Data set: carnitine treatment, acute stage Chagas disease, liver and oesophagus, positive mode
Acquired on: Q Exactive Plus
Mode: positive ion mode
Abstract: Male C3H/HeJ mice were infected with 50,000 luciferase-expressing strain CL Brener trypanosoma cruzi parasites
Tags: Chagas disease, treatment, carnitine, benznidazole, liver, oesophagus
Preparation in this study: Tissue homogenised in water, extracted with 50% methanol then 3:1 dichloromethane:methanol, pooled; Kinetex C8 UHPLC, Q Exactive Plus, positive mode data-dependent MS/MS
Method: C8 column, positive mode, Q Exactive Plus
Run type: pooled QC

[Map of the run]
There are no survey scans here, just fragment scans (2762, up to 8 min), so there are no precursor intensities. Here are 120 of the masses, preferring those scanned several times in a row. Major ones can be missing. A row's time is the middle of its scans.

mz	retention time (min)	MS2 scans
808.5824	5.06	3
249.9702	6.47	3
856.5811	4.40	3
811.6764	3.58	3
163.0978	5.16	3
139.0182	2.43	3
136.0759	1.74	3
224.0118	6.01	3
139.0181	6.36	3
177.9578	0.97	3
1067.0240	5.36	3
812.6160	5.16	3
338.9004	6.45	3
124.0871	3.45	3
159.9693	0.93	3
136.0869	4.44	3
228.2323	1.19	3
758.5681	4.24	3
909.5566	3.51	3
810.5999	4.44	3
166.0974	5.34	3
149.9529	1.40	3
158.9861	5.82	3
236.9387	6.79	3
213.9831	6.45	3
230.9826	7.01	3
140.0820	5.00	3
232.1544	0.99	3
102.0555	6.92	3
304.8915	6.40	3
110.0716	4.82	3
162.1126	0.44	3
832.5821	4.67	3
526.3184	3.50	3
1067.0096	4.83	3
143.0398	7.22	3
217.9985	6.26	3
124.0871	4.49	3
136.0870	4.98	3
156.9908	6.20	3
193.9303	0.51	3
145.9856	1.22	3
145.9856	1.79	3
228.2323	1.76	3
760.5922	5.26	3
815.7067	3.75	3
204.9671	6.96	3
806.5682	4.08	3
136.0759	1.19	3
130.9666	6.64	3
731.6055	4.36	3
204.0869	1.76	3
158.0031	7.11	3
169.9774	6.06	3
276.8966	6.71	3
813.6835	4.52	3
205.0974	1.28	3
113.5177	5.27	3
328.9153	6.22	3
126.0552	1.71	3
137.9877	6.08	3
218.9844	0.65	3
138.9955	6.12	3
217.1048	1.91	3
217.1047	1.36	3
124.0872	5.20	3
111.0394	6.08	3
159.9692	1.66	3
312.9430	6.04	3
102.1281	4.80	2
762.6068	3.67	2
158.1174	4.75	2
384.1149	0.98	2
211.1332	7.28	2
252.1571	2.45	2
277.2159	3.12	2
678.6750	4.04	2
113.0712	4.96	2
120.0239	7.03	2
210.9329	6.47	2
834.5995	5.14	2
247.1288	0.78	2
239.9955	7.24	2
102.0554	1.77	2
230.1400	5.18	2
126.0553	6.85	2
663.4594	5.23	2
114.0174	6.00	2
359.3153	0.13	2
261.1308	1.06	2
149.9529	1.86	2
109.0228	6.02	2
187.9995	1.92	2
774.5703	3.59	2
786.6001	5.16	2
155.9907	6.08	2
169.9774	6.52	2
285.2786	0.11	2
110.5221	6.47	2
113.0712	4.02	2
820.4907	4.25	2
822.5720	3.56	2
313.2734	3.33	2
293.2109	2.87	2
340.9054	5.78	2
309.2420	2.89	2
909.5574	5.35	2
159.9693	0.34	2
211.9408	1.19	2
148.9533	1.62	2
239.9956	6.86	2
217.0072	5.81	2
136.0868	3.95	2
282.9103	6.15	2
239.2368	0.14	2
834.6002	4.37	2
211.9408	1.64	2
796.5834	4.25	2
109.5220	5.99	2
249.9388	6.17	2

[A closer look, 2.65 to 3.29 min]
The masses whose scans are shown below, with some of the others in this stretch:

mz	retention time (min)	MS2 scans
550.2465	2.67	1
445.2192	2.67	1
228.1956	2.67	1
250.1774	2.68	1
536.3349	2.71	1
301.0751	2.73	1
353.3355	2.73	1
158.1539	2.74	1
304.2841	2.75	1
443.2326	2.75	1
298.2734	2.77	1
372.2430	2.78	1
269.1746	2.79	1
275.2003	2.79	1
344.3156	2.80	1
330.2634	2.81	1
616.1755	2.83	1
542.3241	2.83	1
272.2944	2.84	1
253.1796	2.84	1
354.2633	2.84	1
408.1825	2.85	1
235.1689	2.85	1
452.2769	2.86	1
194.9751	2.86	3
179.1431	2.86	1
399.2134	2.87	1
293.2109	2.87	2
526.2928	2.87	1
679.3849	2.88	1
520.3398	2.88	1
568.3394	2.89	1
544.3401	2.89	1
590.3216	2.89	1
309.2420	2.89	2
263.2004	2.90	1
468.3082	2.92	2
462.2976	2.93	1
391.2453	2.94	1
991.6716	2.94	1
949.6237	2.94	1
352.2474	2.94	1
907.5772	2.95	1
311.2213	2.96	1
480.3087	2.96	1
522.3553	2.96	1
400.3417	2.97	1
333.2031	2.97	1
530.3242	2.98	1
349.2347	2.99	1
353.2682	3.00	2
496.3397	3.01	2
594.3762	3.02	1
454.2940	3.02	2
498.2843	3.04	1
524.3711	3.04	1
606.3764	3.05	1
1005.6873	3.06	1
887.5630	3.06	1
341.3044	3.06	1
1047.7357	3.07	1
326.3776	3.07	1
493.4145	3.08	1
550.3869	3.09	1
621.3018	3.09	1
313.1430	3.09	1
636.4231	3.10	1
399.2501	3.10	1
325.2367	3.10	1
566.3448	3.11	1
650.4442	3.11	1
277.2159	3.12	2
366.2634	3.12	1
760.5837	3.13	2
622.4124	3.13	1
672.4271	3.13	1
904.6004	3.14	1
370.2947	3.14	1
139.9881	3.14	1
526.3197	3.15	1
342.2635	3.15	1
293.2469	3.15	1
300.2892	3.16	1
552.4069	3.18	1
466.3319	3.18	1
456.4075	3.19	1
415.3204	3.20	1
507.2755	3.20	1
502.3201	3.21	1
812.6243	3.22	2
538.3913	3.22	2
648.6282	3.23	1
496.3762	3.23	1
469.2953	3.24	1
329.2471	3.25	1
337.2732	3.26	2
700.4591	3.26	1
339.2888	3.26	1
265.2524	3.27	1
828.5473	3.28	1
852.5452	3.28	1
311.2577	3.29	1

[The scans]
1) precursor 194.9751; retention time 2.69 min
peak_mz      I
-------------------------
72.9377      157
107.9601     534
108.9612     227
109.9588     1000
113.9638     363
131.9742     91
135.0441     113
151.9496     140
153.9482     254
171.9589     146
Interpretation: Likely inorganic or metal-containing ion.

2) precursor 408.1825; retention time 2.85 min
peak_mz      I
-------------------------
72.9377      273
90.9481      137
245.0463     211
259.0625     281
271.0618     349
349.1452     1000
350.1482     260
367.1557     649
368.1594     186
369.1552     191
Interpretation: Formula candidates: C24H26NO5+ 0.45. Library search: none.

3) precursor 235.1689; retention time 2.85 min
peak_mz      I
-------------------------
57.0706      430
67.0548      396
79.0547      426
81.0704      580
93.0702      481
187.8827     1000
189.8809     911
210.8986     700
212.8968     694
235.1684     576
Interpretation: The ion is C15H23O2+.
Peak formulas, by exact mass: 57.0706 = C4H9+ (C11H14O2 lost) | 67.0548 = C5H7+ (C10H16O2 lost) | 79.0547 = C6H7+ (C9H16O2 lost) | 81.0704 = C6H9+ (C9H14O2 lost) | 93.0702 = C7H9+ (C8H14O2 lost) | 235.1684 = C15H23O2+ (precursor)

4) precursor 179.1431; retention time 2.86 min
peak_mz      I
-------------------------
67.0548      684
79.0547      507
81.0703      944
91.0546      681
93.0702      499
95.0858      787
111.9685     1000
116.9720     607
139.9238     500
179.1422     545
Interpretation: The ion is C12H19O+.
Peak formulas, by exact mass: 67.0548 = C5H7+ (C7H12O lost) | 79.0547 = C6H7+ (C6H12O lost) | 81.0703 = C6H9+ (C6H10O lost) | 91.0546 = C7H7+ (C5H12O lost) | 93.0702 = C7H9+ (C5H10O lost) | 95.0858 = C7H11+ (C5H8O lost) | 179.1422 = C12H19O+ (precursor)

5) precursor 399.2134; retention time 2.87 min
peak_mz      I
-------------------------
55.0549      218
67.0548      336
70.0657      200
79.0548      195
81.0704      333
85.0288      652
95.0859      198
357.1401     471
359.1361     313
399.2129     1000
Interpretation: Low-mass fragments fit 95.0859 C7H11+, 85.0288 C4H5O2+, 81.0704 C6H9+, 79.0548 C6H7+, 70.0657 C4H8N+, 67.0548 C5H7+, 55.0549 C4H7+. Possible markers: 70.0657 (proline immonium). No formula scored well. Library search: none.

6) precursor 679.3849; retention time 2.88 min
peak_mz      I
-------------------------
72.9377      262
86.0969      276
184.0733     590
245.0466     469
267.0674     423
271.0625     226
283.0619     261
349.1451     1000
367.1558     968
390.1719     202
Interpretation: Low-mass fragments fit 86.0969 C5H12N+. No formula scored well. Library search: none.

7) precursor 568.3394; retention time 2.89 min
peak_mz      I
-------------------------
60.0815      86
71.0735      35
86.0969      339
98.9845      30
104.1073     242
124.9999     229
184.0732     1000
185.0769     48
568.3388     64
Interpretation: Lipid: LPC 22:6 (C30H50NO7P, [M+H]+).
Peak formulas, by exact mass: 60.0815 = C3H10N+ | 86.0969 = C5H12N+ | 104.1073 = C5H14NO+ | 124.9999 = C2H6O4P+ | 184.0732 = C5H15NO4P+ | 568.3388 = C30H51NO7P+ (precursor)

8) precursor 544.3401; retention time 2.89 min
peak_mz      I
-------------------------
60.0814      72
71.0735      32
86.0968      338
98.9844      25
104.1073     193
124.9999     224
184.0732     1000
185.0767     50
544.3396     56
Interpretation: Best ion formula, uncertain: C26H52NNaO7P+. Another ion of the same compound would help confirm this.
Peak formulas, by exact mass: 60.0814 = C3H10N+ | 86.0968 = C5H12N+ | 104.1073 = C5H14NO+ | 544.3396 = C26H52NNaO7P+ (precursor)

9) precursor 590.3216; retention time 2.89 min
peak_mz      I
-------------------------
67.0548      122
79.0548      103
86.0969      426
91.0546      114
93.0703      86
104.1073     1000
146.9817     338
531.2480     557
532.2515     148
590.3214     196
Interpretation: Elutes with scan 7, and the two masses fit one molecule, C30H50NO7P, as [M+H]+ there and [M+Na]+ here. Tentatively the lipid LPC 22:6 (C30H50NO7P, [M+Na]+).
Peak formulas, by exact mass: 67.0548 = C5H7+ | 79.0548 = C6H7+ | 86.0969 = C5H12N+ | 91.0546 = C7H7+ | 93.0703 = C7H9+ | 104.1073 = C5H14NO+ | 146.9817 = C2H5NaO4P+ | 531.2480 = C27H41NaO7P+ (C3H9N lost) | 590.3214 = C30H50NNaO7P+ (precursor)

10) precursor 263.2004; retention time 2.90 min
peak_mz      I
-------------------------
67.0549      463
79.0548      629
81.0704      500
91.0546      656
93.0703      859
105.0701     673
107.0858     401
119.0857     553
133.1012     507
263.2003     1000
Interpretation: Tentatively the lipid FA 17:3;O (C17H28O3, [M+H-H2O]+).
Peak formulas, by exact mass: 67.0549 = C5H7+ (C12H20O2 lost) | 79.0548 = C6H7+ (C11H20O2 lost) | 81.0704 = C6H9+ (C11H18O2 lost) | 91.0546 = C7H7+ (C10H20O2 lost) | 93.0703 = C7H9+ (C10H18O2 lost) | 105.0701 = C8H9+ (C9H18O2 lost) | 107.0858 = C8H11+ (C9H16O2 lost) | 119.0857 = C9H11+ (C8H16O2 lost) | 133.1012 = C10H13+ (C7H14O2 lost) | 263.2003 = C17H27O2+ (precursor)

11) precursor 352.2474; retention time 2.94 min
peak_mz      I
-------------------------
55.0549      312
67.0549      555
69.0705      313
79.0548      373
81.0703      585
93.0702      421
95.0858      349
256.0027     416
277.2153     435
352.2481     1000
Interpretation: Tentatively the lipid FA 18:3;O amide of glycine (C20H33NO4, [M+H]+).
Peak formulas, by exact mass: 55.0549 = C4H7+ | 67.0549 = C5H7+ | 69.0705 = C5H9+ | 79.0548 = C6H7+ | 81.0703 = C6H9+ | 93.0702 = C7H9+ | 95.0858 = C7H11+ | 277.2153 = C18H29O2+ (C2H5NO2 lost) | 352.2481 = C20H34NO4+ (precursor)

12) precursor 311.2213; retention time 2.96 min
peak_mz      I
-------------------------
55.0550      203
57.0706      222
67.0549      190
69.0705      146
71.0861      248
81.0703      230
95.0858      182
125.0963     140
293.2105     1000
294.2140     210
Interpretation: Neutral losses: H2O to 293.2105. Low-mass fragments fit 95.0858 C7H11+, 81.0703 C6H9+, 71.0861 C5H11+, 69.0705 C5H9+, 67.0549 C5H7+, 57.0706 C4H9+, 55.0550 C4H7+. No formula scored well. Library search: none.

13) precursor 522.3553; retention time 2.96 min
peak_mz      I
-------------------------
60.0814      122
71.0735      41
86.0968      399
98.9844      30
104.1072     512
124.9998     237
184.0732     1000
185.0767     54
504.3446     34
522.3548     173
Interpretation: Level 3: LPC 18:1 | C26H52NO7P | [M+H]+.
Peak formulas, by exact mass: 60.0814 = C3H10N+ | 86.0968 = C5H12N+ | 104.1072 = C5H14NO+ | 124.9998 = C2H6O4P+ | 184.0732 = C5H15NO4P+ | 522.3548 = C26H53NO7P+ (precursor)

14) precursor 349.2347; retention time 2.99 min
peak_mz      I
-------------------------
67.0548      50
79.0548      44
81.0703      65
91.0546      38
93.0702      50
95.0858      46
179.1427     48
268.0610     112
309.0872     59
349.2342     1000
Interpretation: Low-mass fragments fit 95.0858 C7H11+, 93.0702 C7H9+, 91.0546 C7H7+, 81.0703 C6H9+, 79.0548 C6H7+, 67.0548 C5H7+. Possible markers: 91.0546 (benzyl or tropylium). No formula scored well. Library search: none.

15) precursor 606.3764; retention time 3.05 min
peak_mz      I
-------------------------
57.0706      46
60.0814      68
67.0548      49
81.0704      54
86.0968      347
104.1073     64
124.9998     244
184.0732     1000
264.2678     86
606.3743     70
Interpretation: Tentatively the lipid PC 22:2;O (C30H56NO9P, [M+H]+).
Peak formulas, by exact mass: 57.0706 = C4H9+ | 60.0814 = C3H10N+ | 67.0548 = C5H7+ | 81.0704 = C6H9+ | 86.0968 = C5H12N+ | 104.1073 = C5H14NO+ | 124.9998 = C2H6O4P+ | 184.0732 = C5H15NO4P+ | 264.2678 = C18H34N+ | 606.3743 = C30H57NO9P+ (precursor)

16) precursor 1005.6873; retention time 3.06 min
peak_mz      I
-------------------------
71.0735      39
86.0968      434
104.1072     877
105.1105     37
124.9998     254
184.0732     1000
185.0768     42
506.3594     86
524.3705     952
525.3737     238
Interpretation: Low-mass fragments fit 104.1072 C5H14NO+, 86.0968 C5H12N+. Possible markers: 104.1072 (choline). No formula scored well. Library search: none.

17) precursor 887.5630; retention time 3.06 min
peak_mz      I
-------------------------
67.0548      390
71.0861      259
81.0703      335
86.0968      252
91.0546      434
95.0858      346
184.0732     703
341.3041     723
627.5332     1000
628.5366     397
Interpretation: Low-mass fragments fit 95.0858 C7H11+, 91.0546 C7H7+, 86.0968 C5H12N+, 81.0703 C6H9+, 71.0861 C5H11+, 67.0548 C5H7+. Possible markers: 91.0546 (benzyl or tropylium). No formula scored well. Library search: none.

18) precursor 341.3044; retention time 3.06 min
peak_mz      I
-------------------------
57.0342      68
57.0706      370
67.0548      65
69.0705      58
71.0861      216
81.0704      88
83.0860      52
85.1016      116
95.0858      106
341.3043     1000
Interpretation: Tentatively the lipid MG 18:0 (C21H42O4, [M+H-H2O]+).
Peak formulas, by exact mass: 57.0342 = C3H5O+ | 57.0706 = C4H9+ | 67.0548 = C5H7+ | 69.0705 = C5H9+ | 71.0861 = C5H11+ | 81.0704 = C6H9+ | 83.0860 = C6H11+ | 85.1016 = C6H13+ | 95.0858 = C7H11+ | 341.3043 = C21H41O3+ (precursor)

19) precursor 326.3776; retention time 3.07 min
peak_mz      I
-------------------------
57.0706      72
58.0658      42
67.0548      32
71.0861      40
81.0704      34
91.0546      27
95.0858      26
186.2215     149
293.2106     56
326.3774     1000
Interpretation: Likely Didecyl-dimethylammonium, CCCCCCCCCC[N+](C)(C)CCCCCCCCCC or a close isomer (C22H48N, [M]+).
Peak formulas, by exact mass: 57.0706 = C4H9+ | 58.0658 = C3H8N+ | 71.0861 = C5H11+ | 186.2215 = C12H28N+ (C10H20 lost) | 326.3774 = C22H48N+ (precursor)

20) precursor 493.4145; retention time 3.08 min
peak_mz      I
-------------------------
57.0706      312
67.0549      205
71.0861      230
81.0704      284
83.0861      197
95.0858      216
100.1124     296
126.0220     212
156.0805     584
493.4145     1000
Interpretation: Low-mass fragments fit 156.0805 C11H10N+, 100.1124 C6H14N+, 95.0858 C7H11+, 83.0861 C6H11+, 81.0704 C6H9+, 71.0861 C5H11+, 67.0549 C5H7+, 57.0706 C4H9+. Formula candidates: C33H53N2O+ 0.44. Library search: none.

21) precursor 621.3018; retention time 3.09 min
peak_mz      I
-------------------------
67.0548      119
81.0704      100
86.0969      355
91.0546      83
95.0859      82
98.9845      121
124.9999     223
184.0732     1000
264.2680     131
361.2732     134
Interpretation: Low-mass fragments fit 95.0859 C7H11+, 91.0546 C7H7+, 86.0969 C5H12N+, 81.0704 C6H9+, 67.0548 C5H7+. No formula scored well. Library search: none.

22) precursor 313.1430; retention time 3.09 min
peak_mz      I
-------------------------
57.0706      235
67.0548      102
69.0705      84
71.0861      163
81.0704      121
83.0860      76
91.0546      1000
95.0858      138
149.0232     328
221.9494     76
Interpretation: Likely Benzyl butyl phthalate, CCCCOC(=O)c1ccccc1C(=O)OCc1ccccc1 or a close isomer (C19H20O4, [M+H]+). Class: Benzene and substituted derivatives.
Peak formulas, by exact mass: 57.0706 = C4H9+ | 67.0548 = C5H7+ | 69.0705 = C5H9+ | 71.0861 = C5H11+ | 81.0704 = C6H9+ | 83.0860 = C6H11+ | 91.0546 = C7H7+ | 95.0858 = C7H11+ | 149.0232 = C8H5O3+ (C11H16O lost)
Structure candidates for C19H20O4 [M+H]+, most likely first: Benzyl butyl phthalate, CCCCOC(=O)c1ccccc1C(=O)OCc1ccccc1 (0.18) | not listed (0.82)

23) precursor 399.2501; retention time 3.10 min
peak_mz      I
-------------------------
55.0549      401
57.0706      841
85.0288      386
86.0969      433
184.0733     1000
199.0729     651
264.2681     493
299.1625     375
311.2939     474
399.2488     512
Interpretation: Low-mass fragments fit 86.0969 C5H12N+, 85.0288 C4H5O2+, 57.0706 C4H9+, 55.0549 C4H7+. No formula scored well. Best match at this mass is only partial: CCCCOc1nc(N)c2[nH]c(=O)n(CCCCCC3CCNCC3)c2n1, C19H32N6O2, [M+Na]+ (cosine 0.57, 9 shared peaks).

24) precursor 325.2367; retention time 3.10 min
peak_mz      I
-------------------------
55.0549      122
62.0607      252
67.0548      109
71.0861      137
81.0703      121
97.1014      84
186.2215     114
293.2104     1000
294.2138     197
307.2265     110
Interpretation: Tentatively the lipid FA 18:3;O2 methyl ester (C19H32O4, [M+H]+).
Peak formulas, by exact mass: 55.0549 = C4H7+ | 67.0548 = C5H7+ | 71.0861 = C5H11+ | 81.0703 = C6H9+ | 97.1014 = C7H13+ | 293.2104 = C18H29O3+ (CH4O lost) | 307.2265 = C19H31O3+ (H2O lost)

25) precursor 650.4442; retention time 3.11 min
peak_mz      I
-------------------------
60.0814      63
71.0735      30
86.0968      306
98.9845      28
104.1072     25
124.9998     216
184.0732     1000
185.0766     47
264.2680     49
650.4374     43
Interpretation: Best ion formula, uncertain: C33H65NO9P+. Class: Glycerophospholipids.
Peak formulas, by exact mass: 60.0814 = C3H10N+ | 86.0968 = C5H12N+ | 124.9998 = C2H6O4P+ | 184.0732 = C5H15NO4P+ | 264.2680 = C18H34N+ | 650.4374 = C33H65NO9P+ (precursor)

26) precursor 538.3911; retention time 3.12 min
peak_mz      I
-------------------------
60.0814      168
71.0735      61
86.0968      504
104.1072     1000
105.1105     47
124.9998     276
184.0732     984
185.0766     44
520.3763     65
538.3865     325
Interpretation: Tentatively the lipid LPC 19:0 (C27H56NO7P, [M+H]+).
Peak formulas, by exact mass: 60.0814 = C3H10N+ | 86.0968 = C5H12N+ | 104.1072 = C5H14NO+ | 124.9998 = C2H6O4P+ | 184.0732 = C5H15NO4P+ | 520.3763 = C27H55NO6P+ (H2O lost) | 538.3865 = C27H57NO7P+ (precursor)

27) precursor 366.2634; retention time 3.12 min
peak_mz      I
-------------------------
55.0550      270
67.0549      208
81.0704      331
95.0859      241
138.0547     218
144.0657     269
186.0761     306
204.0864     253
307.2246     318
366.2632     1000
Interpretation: Low-mass fragments fit 144.0657 C6H10NO3+, 95.0859 C7H11+, 81.0704 C6H9+, 67.0549 C5H7+, 55.0550 C4H7+. No formula scored well. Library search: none.

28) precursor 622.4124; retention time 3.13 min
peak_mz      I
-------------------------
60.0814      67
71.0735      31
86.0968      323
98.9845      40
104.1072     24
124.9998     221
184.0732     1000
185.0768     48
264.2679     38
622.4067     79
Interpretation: Probably PC 23:1;O, C31H60NO9P, as [M+H]+.
Peak formulas, by exact mass: 60.0814 = C3H10N+ | 86.0968 = C5H12N+ | 98.9845 = H4O4P+ | 124.9998 = C2H6O4P+ | 184.0732 = C5H15NO4P+ | 622.4067 = C31H61NO9P+ (precursor)

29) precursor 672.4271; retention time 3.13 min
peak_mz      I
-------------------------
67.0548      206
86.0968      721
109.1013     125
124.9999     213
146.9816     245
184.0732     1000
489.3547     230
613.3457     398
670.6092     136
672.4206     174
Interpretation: Best ion formula, uncertain: C35H63NO9P+. This scan alone may not settle the call.
Peak formulas, by exact mass: 67.0548 = C5H7+ | 86.0968 = C5H12N+ | 109.1013 = C8H13+ | 124.9999 = C2H6O4P+ | 184.0732 = C5H15NO4P+ | 672.4206 = C35H63NO9P+ (precursor)

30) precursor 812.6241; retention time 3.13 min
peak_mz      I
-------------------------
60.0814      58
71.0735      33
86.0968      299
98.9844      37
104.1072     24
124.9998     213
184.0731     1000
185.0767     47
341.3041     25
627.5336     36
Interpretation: Low-mass fragments fit 86.0968 C5H12N+, 60.0814 C3H10N+. No formula scored well. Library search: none.

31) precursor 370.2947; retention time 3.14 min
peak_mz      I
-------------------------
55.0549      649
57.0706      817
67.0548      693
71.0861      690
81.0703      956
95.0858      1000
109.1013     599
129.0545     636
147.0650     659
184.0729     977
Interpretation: Low-mass fragments fit 109.1013 C8H13+, 95.0858 C7H11+, 81.0703 C6H9+, 71.0861 C5H11+, 67.0548 C5H7+, 57.0706 C4H9+, 55.0549 C4H7+. No formula scored well. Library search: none.

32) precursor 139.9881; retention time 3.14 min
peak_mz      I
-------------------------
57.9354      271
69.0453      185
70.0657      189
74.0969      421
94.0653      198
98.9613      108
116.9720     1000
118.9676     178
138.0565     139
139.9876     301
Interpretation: Likely inorganic or metal-containing ion. This scan alone may not settle the call.

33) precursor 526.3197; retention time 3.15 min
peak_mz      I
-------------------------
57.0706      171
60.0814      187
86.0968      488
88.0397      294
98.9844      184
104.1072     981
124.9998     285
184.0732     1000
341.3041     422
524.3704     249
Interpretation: Low-mass fragments fit 104.1072 C5H14NO+, 88.0397 C3H6NO2+, 86.0968 C5H12N+, 60.0814 C3H10N+, 57.0706 C4H9+. Possible markers: 104.1072 (choline). No formula scored well. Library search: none.

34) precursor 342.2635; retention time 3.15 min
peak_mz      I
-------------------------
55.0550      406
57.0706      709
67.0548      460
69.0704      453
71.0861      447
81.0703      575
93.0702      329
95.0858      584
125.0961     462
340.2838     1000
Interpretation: Best ion formula, uncertain: C19H36NO4+.
Peak formulas, by exact mass: 55.0550 = C4H7+ | 57.0706 = C4H9+ | 67.0548 = C5H7+ | 69.0704 = C5H9+ | 71.0861 = C5H11+ | 81.0703 = C6H9+ | 93.0702 = C7H9+ | 95.0858 = C7H11+ | 125.0961 = C8H13O+

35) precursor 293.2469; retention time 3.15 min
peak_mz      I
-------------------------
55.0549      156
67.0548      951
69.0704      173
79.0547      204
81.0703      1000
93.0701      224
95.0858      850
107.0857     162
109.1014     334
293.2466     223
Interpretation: Tentatively the lipid FA 18:3 methyl ester (C19H32O2, [M+H]+).
Peak formulas, by exact mass: 55.0549 = C4H7+ | 67.0548 = C5H7+ | 69.0704 = C5H9+ | 79.0547 = C6H7+ | 81.0703 = C6H9+ | 93.0701 = C7H9+ | 95.0858 = C7H11+ (C12H22O2 lost) | 107.0857 = C8H11+ (C11H22O2 lost) | 109.1014 = C8H13+ (C11H20O2 lost) | 293.2466 = C19H33O2+ (precursor)

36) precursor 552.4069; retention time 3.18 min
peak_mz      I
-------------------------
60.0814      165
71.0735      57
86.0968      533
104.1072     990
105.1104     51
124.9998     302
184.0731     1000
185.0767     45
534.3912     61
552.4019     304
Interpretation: C28H59NO7P+; most likely C28H58NO7P as [M+H]+. No structure assigned. Class: Glycerophospholipids.
Peak formulas, by exact mass: 60.0814 = C3H10N+ | 86.0968 = C5H12N+ | 104.1072 = C5H14NO+ | 124.9998 = C2H6O4P+ | 184.0731 = C5H15NO4P+ | 534.3912 = C28H57NO6P+ (H2O lost) | 552.4019 = C28H59NO7P+ (precursor)

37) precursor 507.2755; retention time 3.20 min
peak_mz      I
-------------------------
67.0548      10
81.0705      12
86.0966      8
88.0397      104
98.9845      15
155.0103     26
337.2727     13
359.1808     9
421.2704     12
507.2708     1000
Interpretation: Low-mass fragments fit 88.0397 C3H6NO2+, 86.0966 C5H12N+, 81.0705 C6H9+, 67.0548 C5H7+. No formula scored well. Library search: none.

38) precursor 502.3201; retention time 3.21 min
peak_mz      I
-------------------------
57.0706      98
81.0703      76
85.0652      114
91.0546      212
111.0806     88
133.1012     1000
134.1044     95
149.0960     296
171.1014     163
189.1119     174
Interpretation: Likely CCCc1ccc(C2OC(C(O)CO)C3OC(c4ccc(CCC)cc4)OC(CCC)C3O2)cc1 (C29H40O6, [M+NH4]+).
Peak formulas, by exact mass: 57.0706 = C4H9+ | 81.0703 = C6H9+ | 85.0652 = C5H9O+ | 91.0546 = C7H7+ benzyl/tropylium | 111.0806 = C7H11O+ | 133.1012 = C10H13+ | 149.0960 = C10H13O+ | 171.1014 = C9H15O3+ | 189.1119 = C9H17O4+
Structure candidates for C29H40O6 [M+NH4]+, most likely first: CCCc1ccc(C2OC(C(O)CO)C3OC(c4ccc(CCC)cc4)OC(CCC)C3O2)cc1 (0.81) | not listed (0.19)

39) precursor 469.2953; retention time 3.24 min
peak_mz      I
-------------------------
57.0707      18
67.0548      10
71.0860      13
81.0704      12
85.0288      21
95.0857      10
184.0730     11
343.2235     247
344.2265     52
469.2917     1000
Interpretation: Low-mass fragments fit 85.0288 C4H5O2+, 71.0860 C5H11+, 57.0707 C4H9+. No formula scored well. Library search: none.

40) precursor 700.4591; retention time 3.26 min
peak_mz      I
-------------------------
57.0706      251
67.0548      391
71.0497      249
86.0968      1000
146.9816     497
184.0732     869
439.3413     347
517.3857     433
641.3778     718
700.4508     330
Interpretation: Low-mass fragments fit 86.0968 C5H12N+, 71.0497 C4H7O+, 67.0548 C5H7+, 57.0706 C4H9+. No formula scored well. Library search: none.

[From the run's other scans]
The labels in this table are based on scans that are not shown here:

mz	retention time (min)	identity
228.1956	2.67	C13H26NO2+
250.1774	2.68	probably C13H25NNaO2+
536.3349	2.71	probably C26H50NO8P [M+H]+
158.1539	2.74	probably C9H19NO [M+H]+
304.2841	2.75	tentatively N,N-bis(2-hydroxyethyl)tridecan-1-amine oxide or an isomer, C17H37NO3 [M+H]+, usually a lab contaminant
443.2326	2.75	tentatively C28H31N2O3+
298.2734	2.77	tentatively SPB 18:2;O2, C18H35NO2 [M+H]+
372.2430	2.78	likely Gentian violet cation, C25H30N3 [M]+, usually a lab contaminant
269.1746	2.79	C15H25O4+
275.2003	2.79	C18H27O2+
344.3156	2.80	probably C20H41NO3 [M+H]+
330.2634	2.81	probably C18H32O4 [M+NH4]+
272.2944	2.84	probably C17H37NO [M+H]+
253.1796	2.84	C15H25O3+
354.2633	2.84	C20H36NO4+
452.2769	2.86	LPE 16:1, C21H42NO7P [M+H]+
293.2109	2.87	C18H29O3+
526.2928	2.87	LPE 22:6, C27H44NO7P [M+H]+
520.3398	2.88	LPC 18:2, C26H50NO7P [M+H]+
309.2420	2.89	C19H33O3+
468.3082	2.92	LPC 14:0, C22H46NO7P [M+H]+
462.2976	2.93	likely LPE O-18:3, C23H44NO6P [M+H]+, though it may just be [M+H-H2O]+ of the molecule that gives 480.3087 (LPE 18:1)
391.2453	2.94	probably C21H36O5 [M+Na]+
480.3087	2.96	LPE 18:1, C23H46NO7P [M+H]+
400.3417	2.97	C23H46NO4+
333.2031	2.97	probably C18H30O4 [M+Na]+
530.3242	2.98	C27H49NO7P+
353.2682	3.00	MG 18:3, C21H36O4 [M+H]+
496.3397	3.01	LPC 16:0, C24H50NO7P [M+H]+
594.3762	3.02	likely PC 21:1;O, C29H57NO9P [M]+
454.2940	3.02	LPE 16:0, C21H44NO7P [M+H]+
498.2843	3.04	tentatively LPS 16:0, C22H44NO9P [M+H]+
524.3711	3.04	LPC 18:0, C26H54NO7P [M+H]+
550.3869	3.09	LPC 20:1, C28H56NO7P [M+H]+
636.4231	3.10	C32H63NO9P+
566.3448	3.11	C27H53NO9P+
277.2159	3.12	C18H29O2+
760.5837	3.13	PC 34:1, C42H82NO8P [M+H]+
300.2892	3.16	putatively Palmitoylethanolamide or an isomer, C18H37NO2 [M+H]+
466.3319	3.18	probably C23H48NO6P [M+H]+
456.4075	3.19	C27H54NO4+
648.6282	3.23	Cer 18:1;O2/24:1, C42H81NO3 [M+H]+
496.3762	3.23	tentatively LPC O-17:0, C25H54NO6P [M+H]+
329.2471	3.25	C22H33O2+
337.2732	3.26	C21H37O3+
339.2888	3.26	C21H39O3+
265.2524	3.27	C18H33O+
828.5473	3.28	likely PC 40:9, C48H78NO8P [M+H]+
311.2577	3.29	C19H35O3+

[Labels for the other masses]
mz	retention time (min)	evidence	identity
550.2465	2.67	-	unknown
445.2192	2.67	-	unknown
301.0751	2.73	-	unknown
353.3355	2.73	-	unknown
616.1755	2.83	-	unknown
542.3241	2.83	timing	probably [M+Na]+ of the molecule that gives 520.3398 (LPC 18:2)
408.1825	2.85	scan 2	unknown
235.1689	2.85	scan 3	C15H23O2+
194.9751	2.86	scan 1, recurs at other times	probably an inorganic or metal-containing ion (perhaps background, or a peak's tail)
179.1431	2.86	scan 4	C12H19O+
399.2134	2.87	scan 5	unknown
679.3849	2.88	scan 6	unknown
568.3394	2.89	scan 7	LPC 22:6, C30H50NO7P [M+H]+
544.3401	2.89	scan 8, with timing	probably [M+Na]+ of the molecule that gives 522.3553 (LPC 18:1)
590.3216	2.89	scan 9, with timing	probably [M+Na]+ of the molecule that gives 568.3394 (LPC 22:6)
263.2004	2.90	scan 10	tentatively FA 17:3;O, C17H28O3 [M+H-H2O]+
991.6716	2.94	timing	probably [2M+H]+ of the molecule that gives 496.3397 (LPC 16:0)
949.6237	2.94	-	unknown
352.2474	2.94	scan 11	tentatively FA 18:3;O amide of glycine, C20H33NO4 [M+H]+
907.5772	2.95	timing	probably [2M+H]+ of the molecule that gives 454.2940 (LPE 16:0)
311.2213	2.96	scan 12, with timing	probably [M+H]+ of the molecule that gives 333.2031 (C18H30O4)
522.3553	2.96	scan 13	LPC 18:1, C26H52NO7P [M+H]+
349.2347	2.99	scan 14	unknown
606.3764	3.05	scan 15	tentatively PC 22:2;O, C30H56NO9P [M+H]+
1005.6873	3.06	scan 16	unknown
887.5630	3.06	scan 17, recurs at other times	unknown (perhaps background, or a peak's tail)
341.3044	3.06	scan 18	tentatively MG 18:0, C21H42O4 [M+H-H2O]+
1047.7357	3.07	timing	probably [2M+H]+ of the molecule that gives 524.3711 (LPC 18:0)
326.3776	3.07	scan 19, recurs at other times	likely Didecyl-dimethylammonium or an isomer, C22H48N [M]+, usually a lab contaminant (perhaps background, or a peak's tail)
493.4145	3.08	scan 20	unknown
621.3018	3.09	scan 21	unknown
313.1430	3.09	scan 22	likely Benzyl butyl phthalate or an isomer, C19H20O4 [M+H]+, usually a lab contaminant
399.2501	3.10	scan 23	unknown
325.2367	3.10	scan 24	tentatively FA 18:3;O2 methyl ester, C19H32O4 [M+H]+
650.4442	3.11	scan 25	tentatively C33H65NO9P+
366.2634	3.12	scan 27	unknown
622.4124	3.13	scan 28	likely PC 23:1;O, C31H60NO9P [M+H]+
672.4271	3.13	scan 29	tentatively C35H63NO9P+
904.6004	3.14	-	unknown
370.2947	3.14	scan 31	unknown
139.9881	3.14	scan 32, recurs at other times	probably an inorganic or metal-containing ion (perhaps background, or a peak's tail)
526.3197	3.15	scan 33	unknown
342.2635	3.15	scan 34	tentatively C19H36NO4+
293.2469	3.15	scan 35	tentatively FA 18:3 methyl ester, C19H32O2 [M+H]+
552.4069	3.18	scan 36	probably C28H58NO7P [M+H]+
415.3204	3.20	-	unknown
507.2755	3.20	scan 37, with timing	probably [M+Na]+ of the molecule that gives 502.3201 (C29H40O6)
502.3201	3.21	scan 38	likely CCCc1ccc(C2OC(C(O)CO)C3OC(c4ccc(CCC)cc4)OC(CCC)C3O2)cc1, C29H40O6 [M+NH4]+
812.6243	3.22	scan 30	unknown
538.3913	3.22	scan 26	tentatively LPC 19:0, C27H56NO7P [M+H]+
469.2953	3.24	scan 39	unknown
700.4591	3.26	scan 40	unknown
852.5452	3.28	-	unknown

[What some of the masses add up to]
- At 2.88 min, 2 masses probably come from one molecule, LPC 18:2 (C26H50NO7P): 520.3398 [M+H]+ and 542.3241 [M+Na]+.
- At 2.89 min, 2 masses probably come from one molecule, LPC 22:6 (C30H50NO7P): 568.3394 [M+H]+ and 590.3216 [M+Na]+.
- At 2.96 min, 2 masses probably come from one molecule, LPC 18:1 (C26H52NO7P): 522.3553 [M+H]+ and 544.3401 [M+Na]+.
- At 2.97 min, 2 masses probably come from one molecule, C18H30O4: 333.2031 [M+Na]+ and 311.2213 [M+H]+.
- At 3.01 min, 2 masses probably come from one molecule, LPC 16:0 (C24H50NO7P): 496.3397 [M+H]+ and 991.6716 [2M+H]+.
- At 3.02 min, 2 masses probably come from one molecule, LPE 16:0 (C21H44NO7P): 454.2940 [M+H]+ and 907.5772 [2M+H]+.
- At 3.04 min, 2 masses probably come from one molecule, LPC 18:0 (C26H54NO7P): 524.3711 [M+H]+ and 1047.7357 [2M+H]+.
- At 3.21 min, 2 masses probably come from one molecule, likely CCCc1ccc(C2OC(C(O)CO)C3OC(c4ccc(CCC)cc4)OC(CCC)C3O2)cc1 (C29H40O6): 502.3201 [M+NH4]+ and 507.2755 [M+Na]+.